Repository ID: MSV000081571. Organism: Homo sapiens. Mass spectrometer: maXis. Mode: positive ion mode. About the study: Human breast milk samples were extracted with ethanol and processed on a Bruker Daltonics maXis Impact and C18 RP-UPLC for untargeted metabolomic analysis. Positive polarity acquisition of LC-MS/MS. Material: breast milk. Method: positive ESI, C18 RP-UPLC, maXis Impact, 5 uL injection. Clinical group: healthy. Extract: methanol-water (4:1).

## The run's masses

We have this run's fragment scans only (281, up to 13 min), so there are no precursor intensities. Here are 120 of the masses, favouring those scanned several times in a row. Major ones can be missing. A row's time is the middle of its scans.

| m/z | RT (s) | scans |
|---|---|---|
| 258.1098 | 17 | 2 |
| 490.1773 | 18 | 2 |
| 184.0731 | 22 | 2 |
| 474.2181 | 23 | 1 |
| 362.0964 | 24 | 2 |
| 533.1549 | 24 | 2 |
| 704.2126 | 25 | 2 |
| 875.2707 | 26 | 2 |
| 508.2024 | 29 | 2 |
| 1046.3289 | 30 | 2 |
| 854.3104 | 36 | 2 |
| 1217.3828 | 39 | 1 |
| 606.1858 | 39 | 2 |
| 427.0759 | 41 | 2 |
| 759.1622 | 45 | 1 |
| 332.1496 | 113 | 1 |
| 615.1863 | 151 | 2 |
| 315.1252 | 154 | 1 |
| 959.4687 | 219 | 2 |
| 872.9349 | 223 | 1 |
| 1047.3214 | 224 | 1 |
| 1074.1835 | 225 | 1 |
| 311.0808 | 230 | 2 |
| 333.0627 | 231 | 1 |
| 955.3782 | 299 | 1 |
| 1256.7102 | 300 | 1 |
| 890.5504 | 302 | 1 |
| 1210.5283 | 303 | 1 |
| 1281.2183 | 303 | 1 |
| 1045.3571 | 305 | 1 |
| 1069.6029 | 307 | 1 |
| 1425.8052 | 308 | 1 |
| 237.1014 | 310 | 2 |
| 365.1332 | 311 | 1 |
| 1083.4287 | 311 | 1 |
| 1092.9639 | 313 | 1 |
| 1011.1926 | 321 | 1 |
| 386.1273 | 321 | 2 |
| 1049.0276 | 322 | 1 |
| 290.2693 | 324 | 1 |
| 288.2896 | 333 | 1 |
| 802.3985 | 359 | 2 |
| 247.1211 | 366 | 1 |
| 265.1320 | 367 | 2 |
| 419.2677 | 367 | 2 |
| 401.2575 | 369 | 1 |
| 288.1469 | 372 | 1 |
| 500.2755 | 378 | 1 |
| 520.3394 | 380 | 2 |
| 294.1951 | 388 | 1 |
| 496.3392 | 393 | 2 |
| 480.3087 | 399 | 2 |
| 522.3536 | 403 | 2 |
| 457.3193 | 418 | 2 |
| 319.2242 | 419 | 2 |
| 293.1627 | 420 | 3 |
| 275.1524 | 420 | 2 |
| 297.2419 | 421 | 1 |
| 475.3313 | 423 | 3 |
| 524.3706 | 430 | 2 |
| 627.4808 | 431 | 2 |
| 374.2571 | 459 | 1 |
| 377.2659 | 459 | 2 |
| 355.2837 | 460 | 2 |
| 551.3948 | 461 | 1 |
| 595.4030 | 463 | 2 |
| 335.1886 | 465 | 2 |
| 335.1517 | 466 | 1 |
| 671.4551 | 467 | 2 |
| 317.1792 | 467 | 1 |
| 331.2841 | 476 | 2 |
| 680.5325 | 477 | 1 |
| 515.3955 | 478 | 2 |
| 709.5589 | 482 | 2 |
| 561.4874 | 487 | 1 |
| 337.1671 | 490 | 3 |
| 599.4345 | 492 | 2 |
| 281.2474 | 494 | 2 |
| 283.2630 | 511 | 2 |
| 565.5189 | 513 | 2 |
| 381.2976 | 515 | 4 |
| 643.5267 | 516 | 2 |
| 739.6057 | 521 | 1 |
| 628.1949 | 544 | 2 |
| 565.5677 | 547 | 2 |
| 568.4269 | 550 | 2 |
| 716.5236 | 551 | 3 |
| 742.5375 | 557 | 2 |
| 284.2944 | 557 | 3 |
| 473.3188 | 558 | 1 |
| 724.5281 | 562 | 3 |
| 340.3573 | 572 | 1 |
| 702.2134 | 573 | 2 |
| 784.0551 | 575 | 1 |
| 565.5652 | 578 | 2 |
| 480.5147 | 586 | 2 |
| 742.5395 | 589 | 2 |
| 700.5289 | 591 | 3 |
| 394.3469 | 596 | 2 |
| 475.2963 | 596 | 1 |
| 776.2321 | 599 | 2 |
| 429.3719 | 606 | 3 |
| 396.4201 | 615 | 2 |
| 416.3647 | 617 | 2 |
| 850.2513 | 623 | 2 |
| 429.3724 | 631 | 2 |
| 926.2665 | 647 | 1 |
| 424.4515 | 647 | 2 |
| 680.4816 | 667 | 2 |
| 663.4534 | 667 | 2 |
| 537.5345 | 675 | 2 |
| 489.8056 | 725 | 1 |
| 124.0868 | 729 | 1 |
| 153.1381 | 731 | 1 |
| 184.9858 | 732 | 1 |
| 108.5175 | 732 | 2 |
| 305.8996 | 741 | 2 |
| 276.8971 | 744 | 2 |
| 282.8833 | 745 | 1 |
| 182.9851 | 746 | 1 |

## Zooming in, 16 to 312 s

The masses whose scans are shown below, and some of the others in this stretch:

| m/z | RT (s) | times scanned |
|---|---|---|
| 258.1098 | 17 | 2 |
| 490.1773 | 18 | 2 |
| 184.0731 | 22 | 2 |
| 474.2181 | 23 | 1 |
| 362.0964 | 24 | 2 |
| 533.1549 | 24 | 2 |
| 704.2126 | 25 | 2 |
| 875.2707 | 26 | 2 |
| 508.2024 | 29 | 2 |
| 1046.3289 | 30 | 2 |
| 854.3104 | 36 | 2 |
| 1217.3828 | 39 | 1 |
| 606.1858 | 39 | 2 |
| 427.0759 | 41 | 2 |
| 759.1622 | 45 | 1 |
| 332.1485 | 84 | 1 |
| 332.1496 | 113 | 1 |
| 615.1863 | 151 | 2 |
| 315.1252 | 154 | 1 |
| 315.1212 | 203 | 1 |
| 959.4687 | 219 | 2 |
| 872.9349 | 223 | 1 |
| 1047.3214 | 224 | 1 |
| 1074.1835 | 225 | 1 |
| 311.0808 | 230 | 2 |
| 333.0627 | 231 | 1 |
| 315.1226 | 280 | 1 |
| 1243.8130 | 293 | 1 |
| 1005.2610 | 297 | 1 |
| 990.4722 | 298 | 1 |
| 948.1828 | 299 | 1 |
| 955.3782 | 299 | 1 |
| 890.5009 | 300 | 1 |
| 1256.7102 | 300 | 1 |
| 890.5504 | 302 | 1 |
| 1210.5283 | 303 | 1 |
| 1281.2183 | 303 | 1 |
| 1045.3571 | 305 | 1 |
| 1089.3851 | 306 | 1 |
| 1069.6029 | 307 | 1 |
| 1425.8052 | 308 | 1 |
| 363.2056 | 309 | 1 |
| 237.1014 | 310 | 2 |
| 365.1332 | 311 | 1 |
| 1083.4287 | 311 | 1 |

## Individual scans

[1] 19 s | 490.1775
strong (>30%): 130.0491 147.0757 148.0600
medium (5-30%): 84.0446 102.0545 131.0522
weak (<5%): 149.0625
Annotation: Likely magnesium adduct ion: MgC17H30N4O11+.

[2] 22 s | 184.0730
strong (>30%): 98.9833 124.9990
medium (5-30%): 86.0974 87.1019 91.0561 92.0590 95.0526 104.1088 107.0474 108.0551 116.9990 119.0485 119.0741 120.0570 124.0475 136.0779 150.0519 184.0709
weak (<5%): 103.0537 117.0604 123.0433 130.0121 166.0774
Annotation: The ion is C5H15NO4P+. A better scan would help confirm this.
Annotated peaks:
  m/z 124.9990 C2H6O4P+ (loss of C3H9N)
  m/z 98.9833 H4O4P+ (loss of C5H11N)
  m/z 86.0974 C5H12N+ (loss of H3PO4)

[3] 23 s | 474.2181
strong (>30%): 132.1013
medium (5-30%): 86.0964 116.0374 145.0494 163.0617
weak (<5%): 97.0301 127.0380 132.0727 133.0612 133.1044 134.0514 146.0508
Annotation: Best ion formula, uncertain: C18H36NO13+. This ion alone may not settle the call.
Annotated peaks:
  m/z 145.0494 C6H9O4+
  m/z 132.1013 C6H14NO2+
  m/z 86.0964 C5H12N+

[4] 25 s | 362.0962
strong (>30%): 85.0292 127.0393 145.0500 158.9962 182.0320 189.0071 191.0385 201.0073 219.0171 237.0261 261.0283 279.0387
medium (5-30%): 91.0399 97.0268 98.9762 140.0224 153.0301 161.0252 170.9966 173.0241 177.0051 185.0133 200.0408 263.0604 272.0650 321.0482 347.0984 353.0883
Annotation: Mass differences fit C6H12O6 to 182.0320. By mass alone: 127.0393 C6H7O3+, 85.0292 C4H5O2+. No formula scored well. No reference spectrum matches.

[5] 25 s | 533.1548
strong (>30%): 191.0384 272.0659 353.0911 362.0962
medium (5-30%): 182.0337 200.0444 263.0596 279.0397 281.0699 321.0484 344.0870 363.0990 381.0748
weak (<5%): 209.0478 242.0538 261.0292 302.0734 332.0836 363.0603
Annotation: Mass differences fit C6H12O6 to 353.0911. Tentative formulas, best first: C20H29N4O11S+, score 0.08. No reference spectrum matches.

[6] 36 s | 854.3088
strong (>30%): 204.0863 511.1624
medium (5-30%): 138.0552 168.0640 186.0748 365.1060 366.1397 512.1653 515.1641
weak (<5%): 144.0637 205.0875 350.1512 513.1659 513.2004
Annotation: Best ion formula, uncertain: C32H56NO25+. A better scan would help confirm this.

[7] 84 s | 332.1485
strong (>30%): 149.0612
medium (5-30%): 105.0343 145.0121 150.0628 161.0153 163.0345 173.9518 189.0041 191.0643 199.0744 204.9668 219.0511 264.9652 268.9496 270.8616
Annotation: The ion is C18H22NO5+. A better scan would help confirm this. Much of the strong signal is not assigned to this ion.

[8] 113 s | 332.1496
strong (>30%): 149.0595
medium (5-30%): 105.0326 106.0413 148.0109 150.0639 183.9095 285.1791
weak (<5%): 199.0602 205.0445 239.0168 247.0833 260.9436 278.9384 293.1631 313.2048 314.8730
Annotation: [M+NH4]+ of C18H18O5: Diethylene glycol dibenzoate, O=C(OCCOCCOC(=O)c1ccccc1)c1ccccc1. A better scan would help confirm this.
Annotated peaks:
  m/z 199.0602 C9H11O5+
  m/z 149.0595 C9H9O2+
  m/z 105.0326 C7H5O+ benzoyl
Possible structures for C18H18O5 [M+NH4]+ (probability):
  Diethylene glycol dibenzoate, O=C(OCCOCCOC(=O)c1ccccc1)c1ccccc1: 0.91
  something else: 0.09

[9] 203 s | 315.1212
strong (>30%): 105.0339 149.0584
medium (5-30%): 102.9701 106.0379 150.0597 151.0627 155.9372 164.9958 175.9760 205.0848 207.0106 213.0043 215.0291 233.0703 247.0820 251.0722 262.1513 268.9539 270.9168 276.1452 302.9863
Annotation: The ion is C18H19O5+. A better scan would help confirm this.

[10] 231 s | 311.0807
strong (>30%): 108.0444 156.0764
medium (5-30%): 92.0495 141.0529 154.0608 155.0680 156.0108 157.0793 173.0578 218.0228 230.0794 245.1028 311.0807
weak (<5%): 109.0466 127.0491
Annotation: [M+H]+ of C12H14N4O4S, probably Sulfadimethoxine, COc1cc(NS(=O)(=O)c2ccc(N)cc2)nc(OC)n1. Likely class: Benzene and substituted derivatives.
Annotated peaks:
  m/z 311.0807 C12H15N4O4S+ (precursor)
  m/z 245.1028 C12H13N4O2+ (loss of H2O2S)
  m/z 218.0228 C6H8N3O4S+ (loss of C6H7N)
  m/z 173.0578 C9H7N3O+•
  m/z 156.0764 C6H10N3O2+
  m/z 156.0108 C6H6NO2S+
  m/z 154.0608 C6H8N3O2+
  m/z 108.0444 C6H6NO+
  m/z 92.0495 C6H6N+
Possible structures for C12H14N4O4S [M+H]+ (probability):
  Sulfadimethoxine, COc1cc(NS(=O)(=O)c2ccc(N)cc2)nc(OC)n1: 0.78
  sulphamoprine, COc1cc(OC)nc(NS(=O)(=O)c2ccc(N)cc2)n1: 0.09
  Sulfadoxine, COc1ncnc(NS(=O)(=O)c2ccc(N)cc2)c1OC: 0.05
  something else: 0.08

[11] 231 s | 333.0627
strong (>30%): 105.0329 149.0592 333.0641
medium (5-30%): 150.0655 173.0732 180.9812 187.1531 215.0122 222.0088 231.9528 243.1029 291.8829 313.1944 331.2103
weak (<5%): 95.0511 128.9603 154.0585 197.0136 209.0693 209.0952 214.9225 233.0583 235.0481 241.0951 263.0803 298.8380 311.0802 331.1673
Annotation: Appears at about the same time as scan 10, and the two masses fit one molecule, C12H14N4O4S, as [M+H]+ there and [M+Na]+ here. [M+Na]+ of C12H14N4O4S; best candidate, uncertain: Sulfadimethoxine, COc1cc(NS(=O)(=O)c2ccc(N)cc2)nc(OC)n1. This ion alone may not settle the call.
Annotated peaks:
  m/z 333.0641 C12H14N4NaO4S+ (precursor)
  m/z 241.0951 C12H14N2NaO2+ (loss of N2O2S)
  m/z 233.0583 C8H13N2O4S+
  m/z 215.0122 C7H7N2O4S+
  m/z 209.0693 C11H10N2NaO+
  m/z 154.0585 C4H9N3NaO2+
  m/z 149.0592 C9H9O2+
  m/z 105.0329 C7H5O+

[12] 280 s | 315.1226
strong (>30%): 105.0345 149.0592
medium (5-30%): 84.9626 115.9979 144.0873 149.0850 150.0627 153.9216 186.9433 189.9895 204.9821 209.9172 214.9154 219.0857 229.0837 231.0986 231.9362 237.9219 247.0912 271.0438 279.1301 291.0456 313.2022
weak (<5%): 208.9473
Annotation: [M+H]+ of C18H18O5; best candidate, uncertain: Diethylene glycol dibenzoate, O=C(OCCOCCOC(=O)c1ccccc1)c1ccccc1. A better scan would help confirm this.
Annotated peaks:
  m/z 149.0592 C9H9O2+
  m/z 105.0345 C7H5O+
Possible structures for C18H18O5 [M+H]+ (probability):
  Diethylene glycol dibenzoate, O=C(OCCOCCOC(=O)c1ccccc1)c1ccccc1: 0.57
  2-[2-(2-benzoyloxyethoxy)ethyl]benzoic acid, O=C(OCCOCCc1ccccc1C(=O)O)c1ccccc1: 0.04
  something else: 0.39

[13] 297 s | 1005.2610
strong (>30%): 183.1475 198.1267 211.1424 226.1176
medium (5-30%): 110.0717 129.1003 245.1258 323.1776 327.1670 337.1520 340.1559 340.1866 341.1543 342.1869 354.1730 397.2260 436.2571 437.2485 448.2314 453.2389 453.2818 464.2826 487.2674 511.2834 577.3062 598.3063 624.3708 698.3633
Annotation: No formula scored well. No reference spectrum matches.

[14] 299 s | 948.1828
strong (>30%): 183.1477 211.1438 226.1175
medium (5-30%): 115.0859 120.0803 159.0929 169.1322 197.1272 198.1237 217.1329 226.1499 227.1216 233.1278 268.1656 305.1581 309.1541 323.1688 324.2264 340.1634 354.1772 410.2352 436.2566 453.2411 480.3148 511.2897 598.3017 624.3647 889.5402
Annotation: By mass alone: 120.0803 C8H10N+, 115.0859 C5H11N2O+. Possible markers: 120.0803 (phenylalanine immonium). No formula scored well. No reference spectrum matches.

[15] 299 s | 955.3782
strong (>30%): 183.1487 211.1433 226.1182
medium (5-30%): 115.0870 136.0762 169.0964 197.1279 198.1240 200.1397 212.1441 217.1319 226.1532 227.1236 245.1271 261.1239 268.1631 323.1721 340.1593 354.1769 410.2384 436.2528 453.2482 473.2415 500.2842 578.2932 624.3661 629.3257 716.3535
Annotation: By mass alone: 136.0762 C8H10NO+, 115.0870 C5H11N2O+. Possible markers: 136.0762 (tyrosine immonium). No formula scored well. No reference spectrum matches.

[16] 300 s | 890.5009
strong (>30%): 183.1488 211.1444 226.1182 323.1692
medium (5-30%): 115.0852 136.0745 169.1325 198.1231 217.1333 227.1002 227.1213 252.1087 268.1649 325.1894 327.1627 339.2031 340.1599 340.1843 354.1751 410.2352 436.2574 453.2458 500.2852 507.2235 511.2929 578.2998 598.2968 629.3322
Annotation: No formula scored well. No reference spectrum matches.

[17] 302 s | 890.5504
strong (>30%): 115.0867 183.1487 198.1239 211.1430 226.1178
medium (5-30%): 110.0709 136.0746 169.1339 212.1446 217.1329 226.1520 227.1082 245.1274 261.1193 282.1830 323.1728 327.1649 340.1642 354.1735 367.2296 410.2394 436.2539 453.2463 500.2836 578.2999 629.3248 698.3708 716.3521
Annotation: By mass alone: 169.1339 C9H17N2O+, 115.0867 C5H11N2O+, 110.0709 C5H8N3+. Possible markers: 110.0709 (histidine immonium). No formula scored well. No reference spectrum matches.

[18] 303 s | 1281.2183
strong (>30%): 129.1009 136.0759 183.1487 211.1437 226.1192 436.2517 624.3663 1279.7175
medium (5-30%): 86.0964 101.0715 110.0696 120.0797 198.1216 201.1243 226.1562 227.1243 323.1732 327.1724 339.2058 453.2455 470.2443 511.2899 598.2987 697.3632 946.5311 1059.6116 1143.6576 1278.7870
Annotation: By mass alone: 136.0759 C8H10NO+, 101.0715 C4H9N2O+, 86.0964 C5H12N+. Possible markers: 136.0759 (tyrosine immonium), 86.0964 (leucine or isoleucine immonium). No formula scored well. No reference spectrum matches.

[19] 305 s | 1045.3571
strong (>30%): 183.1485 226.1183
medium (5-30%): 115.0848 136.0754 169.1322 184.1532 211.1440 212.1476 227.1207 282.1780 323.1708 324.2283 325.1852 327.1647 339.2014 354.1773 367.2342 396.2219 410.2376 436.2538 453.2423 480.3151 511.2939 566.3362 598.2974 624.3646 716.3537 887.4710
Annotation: No formula scored well. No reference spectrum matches.

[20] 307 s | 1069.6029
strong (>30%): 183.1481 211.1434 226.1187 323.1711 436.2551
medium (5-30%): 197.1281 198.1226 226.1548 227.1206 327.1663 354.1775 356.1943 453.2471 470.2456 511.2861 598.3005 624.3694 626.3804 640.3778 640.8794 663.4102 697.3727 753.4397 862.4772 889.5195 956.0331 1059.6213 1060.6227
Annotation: No formula scored well. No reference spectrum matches.

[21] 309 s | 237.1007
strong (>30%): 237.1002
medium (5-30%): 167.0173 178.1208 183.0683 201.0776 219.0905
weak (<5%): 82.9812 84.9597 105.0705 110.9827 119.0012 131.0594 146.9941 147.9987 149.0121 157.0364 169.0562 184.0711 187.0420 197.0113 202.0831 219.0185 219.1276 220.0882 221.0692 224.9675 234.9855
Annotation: Mass differences fit H2O to 219.0905, 3 H2O to 183.0683. By mass alone: 105.0705 C8H9+. No formula scored well. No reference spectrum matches.

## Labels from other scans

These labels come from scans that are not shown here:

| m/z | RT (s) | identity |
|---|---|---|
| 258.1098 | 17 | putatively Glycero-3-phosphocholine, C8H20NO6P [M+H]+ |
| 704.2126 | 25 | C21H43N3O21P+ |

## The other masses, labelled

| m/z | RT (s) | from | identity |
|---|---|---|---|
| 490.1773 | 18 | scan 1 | probably a magnesium adduct ion |
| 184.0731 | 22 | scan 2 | probably C5H15NO4P+ |
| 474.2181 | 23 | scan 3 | tentatively C18H36NO13+ |
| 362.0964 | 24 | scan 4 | not assigned |
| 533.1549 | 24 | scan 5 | not assigned |
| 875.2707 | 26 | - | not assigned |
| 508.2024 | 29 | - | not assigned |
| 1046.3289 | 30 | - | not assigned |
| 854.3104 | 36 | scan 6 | tentatively C32H56NO25+ |
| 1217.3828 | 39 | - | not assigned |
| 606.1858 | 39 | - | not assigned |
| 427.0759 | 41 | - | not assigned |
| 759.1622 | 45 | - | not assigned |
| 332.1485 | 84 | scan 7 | probably C18H22NO5+ (the spectrum may be mixed) |
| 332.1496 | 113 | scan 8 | likely Diethylene glycol dibenzoate, C18H18O5 [M+NH4]+, usually a lab contaminant |
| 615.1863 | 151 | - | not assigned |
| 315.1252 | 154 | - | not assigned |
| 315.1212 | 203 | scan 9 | probably C18H19O5+ |
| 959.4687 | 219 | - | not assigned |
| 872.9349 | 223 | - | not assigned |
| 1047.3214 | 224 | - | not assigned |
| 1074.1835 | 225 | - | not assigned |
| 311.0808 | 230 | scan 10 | likely Sulfadimethoxine, C12H14N4O4S [M+H]+, often an added standard |
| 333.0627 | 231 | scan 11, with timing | probably [M+Na]+ of the molecule that gives 311.0808 (likely Sulfadimethoxine), often an added standard |
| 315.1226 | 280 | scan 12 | tentatively Diethylene glycol dibenzoate, C18H18O5 [M+H]+, usually a lab contaminant |
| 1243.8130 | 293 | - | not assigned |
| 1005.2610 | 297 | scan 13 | not assigned |
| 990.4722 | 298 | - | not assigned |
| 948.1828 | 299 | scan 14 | not assigned |
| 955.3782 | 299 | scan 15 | not assigned |
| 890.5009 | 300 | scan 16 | not assigned |
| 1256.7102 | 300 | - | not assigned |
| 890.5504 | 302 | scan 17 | not assigned |
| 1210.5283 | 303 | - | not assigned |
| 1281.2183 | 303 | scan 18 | not assigned |
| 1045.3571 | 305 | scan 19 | not assigned |
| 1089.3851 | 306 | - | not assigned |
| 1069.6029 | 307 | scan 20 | not assigned |
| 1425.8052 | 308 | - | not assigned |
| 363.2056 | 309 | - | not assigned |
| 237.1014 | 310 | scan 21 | not assigned |
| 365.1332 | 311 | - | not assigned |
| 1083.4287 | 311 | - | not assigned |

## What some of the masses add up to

- At 230 s, 2 masses probably come from one molecule, likely Sulfadimethoxine (C12H14N4O4S), often an added standard: 311.0808 [M+H]+ and 333.0627 [M+Na]+.